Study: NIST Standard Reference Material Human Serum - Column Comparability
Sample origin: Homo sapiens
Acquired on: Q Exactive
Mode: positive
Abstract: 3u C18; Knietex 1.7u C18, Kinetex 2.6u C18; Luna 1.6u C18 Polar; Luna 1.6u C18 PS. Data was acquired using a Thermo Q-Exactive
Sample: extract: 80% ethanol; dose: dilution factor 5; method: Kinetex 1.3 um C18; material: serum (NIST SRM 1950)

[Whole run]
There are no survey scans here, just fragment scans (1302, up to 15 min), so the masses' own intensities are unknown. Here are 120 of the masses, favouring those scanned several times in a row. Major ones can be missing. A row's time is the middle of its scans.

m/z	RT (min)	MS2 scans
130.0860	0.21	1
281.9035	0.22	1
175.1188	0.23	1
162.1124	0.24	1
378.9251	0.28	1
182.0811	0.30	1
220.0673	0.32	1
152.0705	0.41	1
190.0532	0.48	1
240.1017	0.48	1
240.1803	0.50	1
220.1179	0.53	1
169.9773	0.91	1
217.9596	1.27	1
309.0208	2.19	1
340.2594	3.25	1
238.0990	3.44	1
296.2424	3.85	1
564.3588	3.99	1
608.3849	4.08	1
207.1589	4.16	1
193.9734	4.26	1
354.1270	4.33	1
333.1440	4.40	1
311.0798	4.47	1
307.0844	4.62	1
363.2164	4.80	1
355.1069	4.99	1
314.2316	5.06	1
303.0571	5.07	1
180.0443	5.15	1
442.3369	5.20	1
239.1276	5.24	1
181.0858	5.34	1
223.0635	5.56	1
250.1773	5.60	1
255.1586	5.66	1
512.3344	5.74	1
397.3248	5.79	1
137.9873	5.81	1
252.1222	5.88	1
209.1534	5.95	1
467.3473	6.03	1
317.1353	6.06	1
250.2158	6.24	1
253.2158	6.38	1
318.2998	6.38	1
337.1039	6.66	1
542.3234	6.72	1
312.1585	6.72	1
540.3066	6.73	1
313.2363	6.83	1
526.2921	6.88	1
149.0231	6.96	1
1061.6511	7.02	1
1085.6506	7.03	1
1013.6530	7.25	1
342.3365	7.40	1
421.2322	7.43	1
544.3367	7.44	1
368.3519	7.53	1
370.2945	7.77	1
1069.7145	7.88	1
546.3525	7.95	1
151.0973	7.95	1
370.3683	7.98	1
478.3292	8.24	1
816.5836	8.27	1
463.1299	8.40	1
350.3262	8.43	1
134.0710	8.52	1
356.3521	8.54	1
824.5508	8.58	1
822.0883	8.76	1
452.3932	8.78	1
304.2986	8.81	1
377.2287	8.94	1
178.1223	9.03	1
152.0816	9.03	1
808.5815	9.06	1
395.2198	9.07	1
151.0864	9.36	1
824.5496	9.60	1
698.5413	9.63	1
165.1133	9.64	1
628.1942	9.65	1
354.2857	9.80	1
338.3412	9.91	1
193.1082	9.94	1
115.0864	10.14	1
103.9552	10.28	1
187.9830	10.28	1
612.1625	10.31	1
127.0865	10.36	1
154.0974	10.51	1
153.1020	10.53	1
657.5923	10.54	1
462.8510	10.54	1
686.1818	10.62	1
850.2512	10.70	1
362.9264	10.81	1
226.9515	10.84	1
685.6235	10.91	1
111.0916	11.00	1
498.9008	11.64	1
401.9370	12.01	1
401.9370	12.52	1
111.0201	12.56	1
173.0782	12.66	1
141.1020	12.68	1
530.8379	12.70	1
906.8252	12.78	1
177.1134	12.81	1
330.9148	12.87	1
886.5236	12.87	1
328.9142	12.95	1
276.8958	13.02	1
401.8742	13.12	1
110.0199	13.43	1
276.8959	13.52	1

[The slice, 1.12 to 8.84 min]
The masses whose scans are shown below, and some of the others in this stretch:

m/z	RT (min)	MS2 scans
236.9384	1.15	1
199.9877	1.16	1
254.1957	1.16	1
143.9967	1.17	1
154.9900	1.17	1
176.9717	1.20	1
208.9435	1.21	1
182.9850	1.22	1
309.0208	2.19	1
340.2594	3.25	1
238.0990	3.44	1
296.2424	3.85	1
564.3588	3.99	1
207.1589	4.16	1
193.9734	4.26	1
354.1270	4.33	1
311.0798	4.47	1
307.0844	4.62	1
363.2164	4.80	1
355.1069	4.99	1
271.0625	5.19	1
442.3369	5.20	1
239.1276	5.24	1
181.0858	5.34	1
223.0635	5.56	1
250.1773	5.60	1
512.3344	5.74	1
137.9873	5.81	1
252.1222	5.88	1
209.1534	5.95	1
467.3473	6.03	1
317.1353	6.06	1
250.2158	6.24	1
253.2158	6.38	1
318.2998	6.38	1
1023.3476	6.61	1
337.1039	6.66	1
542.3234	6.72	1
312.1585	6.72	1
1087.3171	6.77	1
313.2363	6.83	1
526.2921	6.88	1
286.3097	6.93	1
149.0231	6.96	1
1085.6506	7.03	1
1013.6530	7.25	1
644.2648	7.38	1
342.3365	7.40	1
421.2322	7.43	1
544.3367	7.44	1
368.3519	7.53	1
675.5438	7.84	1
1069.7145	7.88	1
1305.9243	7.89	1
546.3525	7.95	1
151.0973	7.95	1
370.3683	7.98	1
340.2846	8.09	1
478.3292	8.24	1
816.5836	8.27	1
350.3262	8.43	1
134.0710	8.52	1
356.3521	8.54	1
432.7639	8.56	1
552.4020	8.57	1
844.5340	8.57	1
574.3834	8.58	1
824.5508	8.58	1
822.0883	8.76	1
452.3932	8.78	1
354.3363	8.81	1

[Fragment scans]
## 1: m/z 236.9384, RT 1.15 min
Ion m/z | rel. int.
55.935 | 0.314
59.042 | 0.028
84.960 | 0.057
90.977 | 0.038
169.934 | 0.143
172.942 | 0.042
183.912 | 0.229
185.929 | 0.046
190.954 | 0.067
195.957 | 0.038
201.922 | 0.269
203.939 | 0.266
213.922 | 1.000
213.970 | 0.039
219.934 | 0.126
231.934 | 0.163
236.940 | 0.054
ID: Likely inorganic or metal-containing ion.

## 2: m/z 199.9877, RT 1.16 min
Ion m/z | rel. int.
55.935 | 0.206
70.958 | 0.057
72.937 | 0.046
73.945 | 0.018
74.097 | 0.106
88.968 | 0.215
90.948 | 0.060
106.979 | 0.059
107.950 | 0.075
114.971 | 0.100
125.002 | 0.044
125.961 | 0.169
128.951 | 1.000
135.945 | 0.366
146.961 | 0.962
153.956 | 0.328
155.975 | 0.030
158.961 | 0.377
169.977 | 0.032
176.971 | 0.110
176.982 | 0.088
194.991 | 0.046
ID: Likely inorganic or metal-containing ion.

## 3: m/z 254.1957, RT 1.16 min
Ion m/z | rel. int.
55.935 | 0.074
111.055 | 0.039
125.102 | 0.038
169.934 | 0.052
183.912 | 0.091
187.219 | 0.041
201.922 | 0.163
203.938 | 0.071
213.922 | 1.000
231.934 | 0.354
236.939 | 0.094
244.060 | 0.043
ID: Ion formula probably C11H28NO5+. A better scan would help confirm this. Much of the strong signal is not assigned to this ion.

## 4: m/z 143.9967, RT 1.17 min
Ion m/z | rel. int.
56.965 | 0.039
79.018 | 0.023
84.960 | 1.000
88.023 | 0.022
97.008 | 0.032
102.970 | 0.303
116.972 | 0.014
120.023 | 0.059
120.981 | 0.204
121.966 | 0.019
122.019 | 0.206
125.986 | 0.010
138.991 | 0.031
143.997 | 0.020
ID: Likely inorganic or metal-containing ion.

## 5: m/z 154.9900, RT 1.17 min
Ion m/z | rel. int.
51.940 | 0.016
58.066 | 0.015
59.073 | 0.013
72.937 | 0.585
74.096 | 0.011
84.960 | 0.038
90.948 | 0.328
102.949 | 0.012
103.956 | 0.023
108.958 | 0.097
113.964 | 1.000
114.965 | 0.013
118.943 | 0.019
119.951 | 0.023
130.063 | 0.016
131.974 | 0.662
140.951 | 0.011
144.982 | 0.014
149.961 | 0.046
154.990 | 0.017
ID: Likely inorganic or metal-containing ion.

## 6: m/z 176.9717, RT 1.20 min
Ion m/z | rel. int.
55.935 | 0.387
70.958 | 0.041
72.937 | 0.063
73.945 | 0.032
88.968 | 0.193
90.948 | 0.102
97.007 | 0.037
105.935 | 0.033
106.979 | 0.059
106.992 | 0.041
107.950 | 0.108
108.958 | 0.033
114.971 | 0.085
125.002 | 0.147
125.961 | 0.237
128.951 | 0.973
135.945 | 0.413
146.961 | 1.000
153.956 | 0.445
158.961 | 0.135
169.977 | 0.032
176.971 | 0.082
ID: Likely inorganic or metal-containing ion.

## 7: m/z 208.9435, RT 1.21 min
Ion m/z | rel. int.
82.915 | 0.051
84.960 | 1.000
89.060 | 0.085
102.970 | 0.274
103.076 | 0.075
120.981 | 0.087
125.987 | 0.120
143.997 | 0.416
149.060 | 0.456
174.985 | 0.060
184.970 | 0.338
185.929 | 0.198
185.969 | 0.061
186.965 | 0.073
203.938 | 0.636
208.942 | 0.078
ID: Likely inorganic or metal-containing ion.

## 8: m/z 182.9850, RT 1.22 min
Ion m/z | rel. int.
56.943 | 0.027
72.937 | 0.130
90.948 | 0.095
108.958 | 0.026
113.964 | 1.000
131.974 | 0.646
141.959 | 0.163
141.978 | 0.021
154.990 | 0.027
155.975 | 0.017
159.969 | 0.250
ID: Likely inorganic or metal-containing ion.

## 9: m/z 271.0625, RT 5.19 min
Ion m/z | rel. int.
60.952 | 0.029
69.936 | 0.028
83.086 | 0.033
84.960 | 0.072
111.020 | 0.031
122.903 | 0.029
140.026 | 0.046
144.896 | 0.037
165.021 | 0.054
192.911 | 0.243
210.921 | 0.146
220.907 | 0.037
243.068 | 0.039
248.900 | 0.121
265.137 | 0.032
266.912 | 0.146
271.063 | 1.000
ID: Precursor loses CO to 243.068. Formula: undetermined. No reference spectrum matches.

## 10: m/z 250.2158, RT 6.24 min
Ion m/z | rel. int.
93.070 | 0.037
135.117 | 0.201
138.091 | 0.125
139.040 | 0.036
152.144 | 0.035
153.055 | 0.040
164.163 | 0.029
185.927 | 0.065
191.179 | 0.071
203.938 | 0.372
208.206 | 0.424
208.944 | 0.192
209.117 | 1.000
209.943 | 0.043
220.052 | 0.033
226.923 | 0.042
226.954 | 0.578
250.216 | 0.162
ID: The ion is C16H28NO+. A better scan would help confirm this. Much of the strong signal is not assigned to this ion.

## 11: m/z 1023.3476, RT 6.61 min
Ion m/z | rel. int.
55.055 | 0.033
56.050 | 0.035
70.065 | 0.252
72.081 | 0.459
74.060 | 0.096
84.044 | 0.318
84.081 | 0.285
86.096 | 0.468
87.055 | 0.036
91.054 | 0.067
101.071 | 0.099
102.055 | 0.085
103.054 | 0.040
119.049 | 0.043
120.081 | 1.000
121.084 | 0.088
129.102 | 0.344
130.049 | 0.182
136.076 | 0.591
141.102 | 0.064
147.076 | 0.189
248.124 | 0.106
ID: Formula: undetermined. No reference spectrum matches.

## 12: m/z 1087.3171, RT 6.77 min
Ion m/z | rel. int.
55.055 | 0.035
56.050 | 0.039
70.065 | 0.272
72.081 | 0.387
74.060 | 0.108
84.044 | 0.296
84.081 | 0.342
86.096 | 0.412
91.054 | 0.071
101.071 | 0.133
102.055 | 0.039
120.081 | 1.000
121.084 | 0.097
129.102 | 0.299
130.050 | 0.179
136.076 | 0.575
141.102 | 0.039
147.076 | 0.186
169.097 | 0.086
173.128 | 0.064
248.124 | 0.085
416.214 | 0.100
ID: Formula: undetermined. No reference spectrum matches.

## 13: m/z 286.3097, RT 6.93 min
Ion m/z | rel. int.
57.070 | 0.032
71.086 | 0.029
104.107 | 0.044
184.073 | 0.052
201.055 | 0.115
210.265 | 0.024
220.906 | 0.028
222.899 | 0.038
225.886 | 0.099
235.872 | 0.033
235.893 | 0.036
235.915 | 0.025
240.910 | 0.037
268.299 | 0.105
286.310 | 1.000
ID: Precursor loses H2O to 268.299. Formula: undetermined. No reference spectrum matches.

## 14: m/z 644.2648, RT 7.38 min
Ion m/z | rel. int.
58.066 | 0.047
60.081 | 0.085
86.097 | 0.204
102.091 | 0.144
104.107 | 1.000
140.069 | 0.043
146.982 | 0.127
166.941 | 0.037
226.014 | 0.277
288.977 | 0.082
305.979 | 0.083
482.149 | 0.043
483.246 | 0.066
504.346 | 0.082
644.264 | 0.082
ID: Formula: undetermined. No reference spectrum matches.

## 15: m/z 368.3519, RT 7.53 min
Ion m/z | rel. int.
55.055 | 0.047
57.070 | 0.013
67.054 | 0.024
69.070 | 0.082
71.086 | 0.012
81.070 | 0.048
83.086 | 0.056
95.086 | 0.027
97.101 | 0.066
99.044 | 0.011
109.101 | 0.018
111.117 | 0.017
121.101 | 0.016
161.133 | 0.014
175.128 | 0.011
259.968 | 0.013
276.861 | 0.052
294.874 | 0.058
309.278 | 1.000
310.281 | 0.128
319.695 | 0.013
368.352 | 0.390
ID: Ion C23H46NO2+, likely [M]+ of C23H46NO2; structure open. Likely class: Organonitrogen compounds.
Fragment ions:
- m/z 55.055 C4H7+
- m/z 69.070 C5H9+
- m/z 81.070 C6H9+
- m/z 83.086 C6H11+
- m/z 97.101 C7H13+
- m/z 309.278 C20H37O2+ (loss of C3H9N)
- m/z 368.352 C23H46NO2+ precursor

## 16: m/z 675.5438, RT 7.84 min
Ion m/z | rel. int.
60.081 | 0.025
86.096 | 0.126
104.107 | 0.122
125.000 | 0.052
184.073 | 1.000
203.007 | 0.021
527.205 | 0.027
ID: SM 32:1;O2, C37H75N2O6P, [M+H]+; sphingomyelin by its class-specific fragments.
Fragment ions:
- m/z 86.096 C5H12N+
- m/z 104.107 C5H14NO+
- m/z 125.000 C2H6O4P+
- m/z 184.073 C5H15NO4P+

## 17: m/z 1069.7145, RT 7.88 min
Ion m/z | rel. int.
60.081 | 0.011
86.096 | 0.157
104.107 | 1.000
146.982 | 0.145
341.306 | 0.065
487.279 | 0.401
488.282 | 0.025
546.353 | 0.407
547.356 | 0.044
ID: The ion is C52H108N2NaO14P2+. Likely class: Glycerophospholipids.
Fragment ions:
- m/z 86.096 C5H12N+
- m/z 104.107 C5H14NO+
- m/z 146.982 C2H5NaO4P+

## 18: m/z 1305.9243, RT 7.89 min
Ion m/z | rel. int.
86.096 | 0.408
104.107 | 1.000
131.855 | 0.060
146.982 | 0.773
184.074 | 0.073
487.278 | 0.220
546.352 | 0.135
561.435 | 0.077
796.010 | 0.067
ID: Formula: undetermined. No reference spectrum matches.

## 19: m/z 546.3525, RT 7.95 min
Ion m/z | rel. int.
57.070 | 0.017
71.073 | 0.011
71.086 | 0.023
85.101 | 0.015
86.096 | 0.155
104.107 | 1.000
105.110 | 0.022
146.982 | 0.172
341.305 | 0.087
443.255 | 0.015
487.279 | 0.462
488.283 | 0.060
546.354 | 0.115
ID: The ion is C26H54NNaO7P+. Likely class: Glycerophospholipids.
Fragment ions:
- m/z 86.096 C5H12N+
- m/z 104.107 C5H14NO+
- m/z 146.982 C2H5NaO4P+
- m/z 341.305 C21H41O3+
- m/z 487.279 C23H45NaO7P+ (loss of C3H9N)
- m/z 546.354 C26H54NNaO7P+ precursor

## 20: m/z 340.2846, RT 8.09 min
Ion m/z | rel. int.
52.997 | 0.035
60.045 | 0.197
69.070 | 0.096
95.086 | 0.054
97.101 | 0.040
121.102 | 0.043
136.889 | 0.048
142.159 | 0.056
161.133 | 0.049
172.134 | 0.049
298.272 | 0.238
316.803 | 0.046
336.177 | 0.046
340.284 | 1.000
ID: The ion is C20H38NO3+.
Fragment ions:
- m/z 60.045 C2H6NO+
- m/z 69.070 C5H9+
- m/z 95.086 C7H11+
- m/z 97.101 C7H13+
- m/z 121.102 C9H13+
- m/z 142.159 C9H20N+
- m/z 161.133 C12H17+
- m/z 172.134 C9H18NO2+
- m/z 340.284 C20H38NO3+ precursor
Chance of each structure for C20H37NO3 [M+H]+:
- 12% 2-acetamidooctadec-9-enoic acid, CCCCCCCCC=CCCCCCCC(NC(C)=O)C(=O)O
- 8% [(2S,3R)-2-acetamidohexadec-15-en-3-yl] acetate, C=CCCCCCCCCCCCC(OC(C)=O)C(C)NC(C)=O
- 80% other

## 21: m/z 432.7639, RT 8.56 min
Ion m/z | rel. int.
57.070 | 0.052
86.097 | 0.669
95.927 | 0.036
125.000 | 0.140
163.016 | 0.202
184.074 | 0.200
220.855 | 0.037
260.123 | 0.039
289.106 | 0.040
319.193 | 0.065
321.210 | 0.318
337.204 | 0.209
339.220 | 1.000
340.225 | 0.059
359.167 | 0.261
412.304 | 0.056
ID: Formula: undetermined. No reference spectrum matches.

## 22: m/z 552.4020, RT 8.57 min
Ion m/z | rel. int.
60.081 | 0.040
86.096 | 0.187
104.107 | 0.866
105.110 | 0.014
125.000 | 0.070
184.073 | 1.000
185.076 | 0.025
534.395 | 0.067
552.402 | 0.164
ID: Lipid: LPC 20:0 (C28H58NO7P, [M+H]+). The spectrum gives chain length, not branching or attachment site.
Fragment ions:
- m/z 60.081 C3H10N+
- m/z 86.096 C5H12N+
- m/z 104.107 C5H14NO+
- m/z 125.000 C2H6O4P+
- m/z 184.073 C5H15NO4P+
- m/z 552.402 C28H59NO7P+ precursor

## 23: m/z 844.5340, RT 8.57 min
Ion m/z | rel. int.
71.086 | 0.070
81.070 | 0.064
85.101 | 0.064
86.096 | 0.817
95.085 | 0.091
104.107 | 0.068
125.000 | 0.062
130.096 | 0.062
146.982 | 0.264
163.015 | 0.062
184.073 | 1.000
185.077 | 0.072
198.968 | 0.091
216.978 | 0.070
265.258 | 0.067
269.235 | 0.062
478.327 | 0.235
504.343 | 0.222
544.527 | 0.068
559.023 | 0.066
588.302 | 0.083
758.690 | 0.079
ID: Formula: undetermined. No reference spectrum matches.

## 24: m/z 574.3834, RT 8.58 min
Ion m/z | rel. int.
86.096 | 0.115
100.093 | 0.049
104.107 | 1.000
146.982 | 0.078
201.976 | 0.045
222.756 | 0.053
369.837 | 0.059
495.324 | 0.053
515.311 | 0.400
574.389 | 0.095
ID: Comes out with scan 22, and the two masses fit one molecule, C28H58NO7P, as [M+H]+ there and [M+Na]+ here. The ion is then C28H58NNaO7P+.
Fragment ions:
- m/z 86.096 C5H12N+
- m/z 104.107 C5H14NO+
- m/z 146.982 C2H5NaO4P+
- m/z 515.311 C25H49NaO7P+ (loss of C3H9N)
- m/z 574.389 C28H58NNaO7P+ precursor

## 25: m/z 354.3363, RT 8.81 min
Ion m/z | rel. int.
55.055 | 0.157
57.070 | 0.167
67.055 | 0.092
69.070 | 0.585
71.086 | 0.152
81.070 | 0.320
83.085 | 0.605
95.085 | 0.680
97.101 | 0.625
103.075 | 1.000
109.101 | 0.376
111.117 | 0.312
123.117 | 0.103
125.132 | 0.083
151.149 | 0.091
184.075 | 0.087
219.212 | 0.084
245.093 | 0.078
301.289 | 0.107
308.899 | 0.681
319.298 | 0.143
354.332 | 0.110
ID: The ion is C22H44NO2+.
Fragment ions:
- m/z 55.055 C4H7+
- m/z 57.070 C4H9+
- m/z 67.055 C5H7+
- m/z 69.070 C5H9+
- m/z 71.086 C5H11+
- m/z 81.070 C6H9+
- m/z 83.085 C6H11+
- m/z 95.085 C7H11+
- m/z 97.101 C7H13+
- m/z 103.075 C5H11O2+
- m/z 109.101 C8H13+
- m/z 111.117 C8H15+
- m/z 123.117 C9H15+
- m/z 125.132 C9H17+
- m/z 301.289 C22H37+ (loss of 2 H2O + NH3)
- m/z 319.298 C22H39O+ (loss of H2O + NH3)
- m/z 354.332 C22H44NO2+ precursor

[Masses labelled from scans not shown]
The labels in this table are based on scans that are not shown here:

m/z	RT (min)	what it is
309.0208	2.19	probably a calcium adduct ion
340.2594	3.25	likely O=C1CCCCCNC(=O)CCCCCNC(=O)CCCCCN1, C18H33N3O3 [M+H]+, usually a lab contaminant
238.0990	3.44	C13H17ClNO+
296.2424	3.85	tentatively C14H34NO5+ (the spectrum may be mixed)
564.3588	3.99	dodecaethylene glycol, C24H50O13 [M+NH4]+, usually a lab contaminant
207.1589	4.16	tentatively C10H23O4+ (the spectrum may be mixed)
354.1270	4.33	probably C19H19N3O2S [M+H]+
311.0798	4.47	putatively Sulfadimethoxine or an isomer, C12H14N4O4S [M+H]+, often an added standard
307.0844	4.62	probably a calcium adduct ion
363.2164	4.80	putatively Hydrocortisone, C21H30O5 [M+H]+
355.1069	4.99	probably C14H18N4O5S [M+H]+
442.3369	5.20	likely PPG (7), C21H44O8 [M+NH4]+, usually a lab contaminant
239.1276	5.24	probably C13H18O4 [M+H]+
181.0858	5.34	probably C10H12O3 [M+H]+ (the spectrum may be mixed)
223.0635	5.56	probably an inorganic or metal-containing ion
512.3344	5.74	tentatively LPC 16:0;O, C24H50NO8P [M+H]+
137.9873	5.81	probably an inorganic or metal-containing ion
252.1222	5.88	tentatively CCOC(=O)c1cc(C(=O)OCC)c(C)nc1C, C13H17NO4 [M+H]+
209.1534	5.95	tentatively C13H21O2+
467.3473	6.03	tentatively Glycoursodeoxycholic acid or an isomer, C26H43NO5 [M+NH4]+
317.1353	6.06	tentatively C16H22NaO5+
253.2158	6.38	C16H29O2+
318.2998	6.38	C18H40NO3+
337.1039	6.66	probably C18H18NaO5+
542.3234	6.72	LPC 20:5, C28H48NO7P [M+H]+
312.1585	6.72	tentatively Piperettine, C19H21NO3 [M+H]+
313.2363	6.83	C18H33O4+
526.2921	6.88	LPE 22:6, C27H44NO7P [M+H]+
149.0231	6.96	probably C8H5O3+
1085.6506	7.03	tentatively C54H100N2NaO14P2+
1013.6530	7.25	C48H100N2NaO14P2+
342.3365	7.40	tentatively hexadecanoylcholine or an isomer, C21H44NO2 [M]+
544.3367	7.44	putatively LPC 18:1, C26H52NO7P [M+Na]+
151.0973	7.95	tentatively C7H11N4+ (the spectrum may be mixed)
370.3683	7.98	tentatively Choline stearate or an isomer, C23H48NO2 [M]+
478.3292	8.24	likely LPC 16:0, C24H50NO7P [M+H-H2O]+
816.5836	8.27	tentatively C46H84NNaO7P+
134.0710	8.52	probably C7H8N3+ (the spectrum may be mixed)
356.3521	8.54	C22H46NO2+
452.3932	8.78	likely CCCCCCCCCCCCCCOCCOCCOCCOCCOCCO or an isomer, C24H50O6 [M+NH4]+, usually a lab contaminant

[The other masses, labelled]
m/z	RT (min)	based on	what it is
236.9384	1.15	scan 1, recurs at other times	probably an inorganic or metal-containing ion (perhaps background, or a peak's tail)
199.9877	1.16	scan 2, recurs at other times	probably an inorganic or metal-containing ion (perhaps background, or a peak's tail)
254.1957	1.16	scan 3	tentatively C11H28NO5+ (the spectrum may be mixed)
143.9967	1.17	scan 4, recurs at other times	probably an inorganic or metal-containing ion (perhaps background, or a peak's tail)
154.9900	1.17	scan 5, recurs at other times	probably an inorganic or metal-containing ion (perhaps background, or a peak's tail)
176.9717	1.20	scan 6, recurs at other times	probably an inorganic or metal-containing ion (perhaps background, or a peak's tail)
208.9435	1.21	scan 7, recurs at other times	probably an inorganic or metal-containing ion (perhaps background, or a peak's tail)
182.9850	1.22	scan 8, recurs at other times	probably an inorganic or metal-containing ion (perhaps background, or a peak's tail)
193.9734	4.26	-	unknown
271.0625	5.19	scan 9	unknown
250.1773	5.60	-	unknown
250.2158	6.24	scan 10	probably C16H28NO+ (the spectrum may be mixed)
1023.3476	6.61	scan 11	unknown
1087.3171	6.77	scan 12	unknown
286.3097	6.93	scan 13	unknown
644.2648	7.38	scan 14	unknown
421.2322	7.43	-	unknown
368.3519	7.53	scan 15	probably C23H46NO2 [M]+
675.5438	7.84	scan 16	SM 32:1;O2, C37H75N2O6P [M+H]+
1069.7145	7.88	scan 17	C52H108N2NaO14P2+
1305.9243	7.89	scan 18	unknown
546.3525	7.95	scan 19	C26H54NNaO7P+
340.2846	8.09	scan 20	C20H38NO3+
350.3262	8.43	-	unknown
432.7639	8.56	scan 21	unknown
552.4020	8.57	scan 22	LPC 20:0, C28H58NO7P [M+H]+
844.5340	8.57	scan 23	unknown
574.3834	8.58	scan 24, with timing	probably [M+Na]+ of the molecule that gives 552.4020 (LPC 20:0)
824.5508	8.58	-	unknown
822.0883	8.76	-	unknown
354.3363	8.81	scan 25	C22H44NO2+

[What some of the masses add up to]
- At 8.57 min, 2 masses probably come from one molecule, LPC 20:0 (C28H58NO7P): 552.4020 [M+H]+ and 574.3834 [M+Na]+.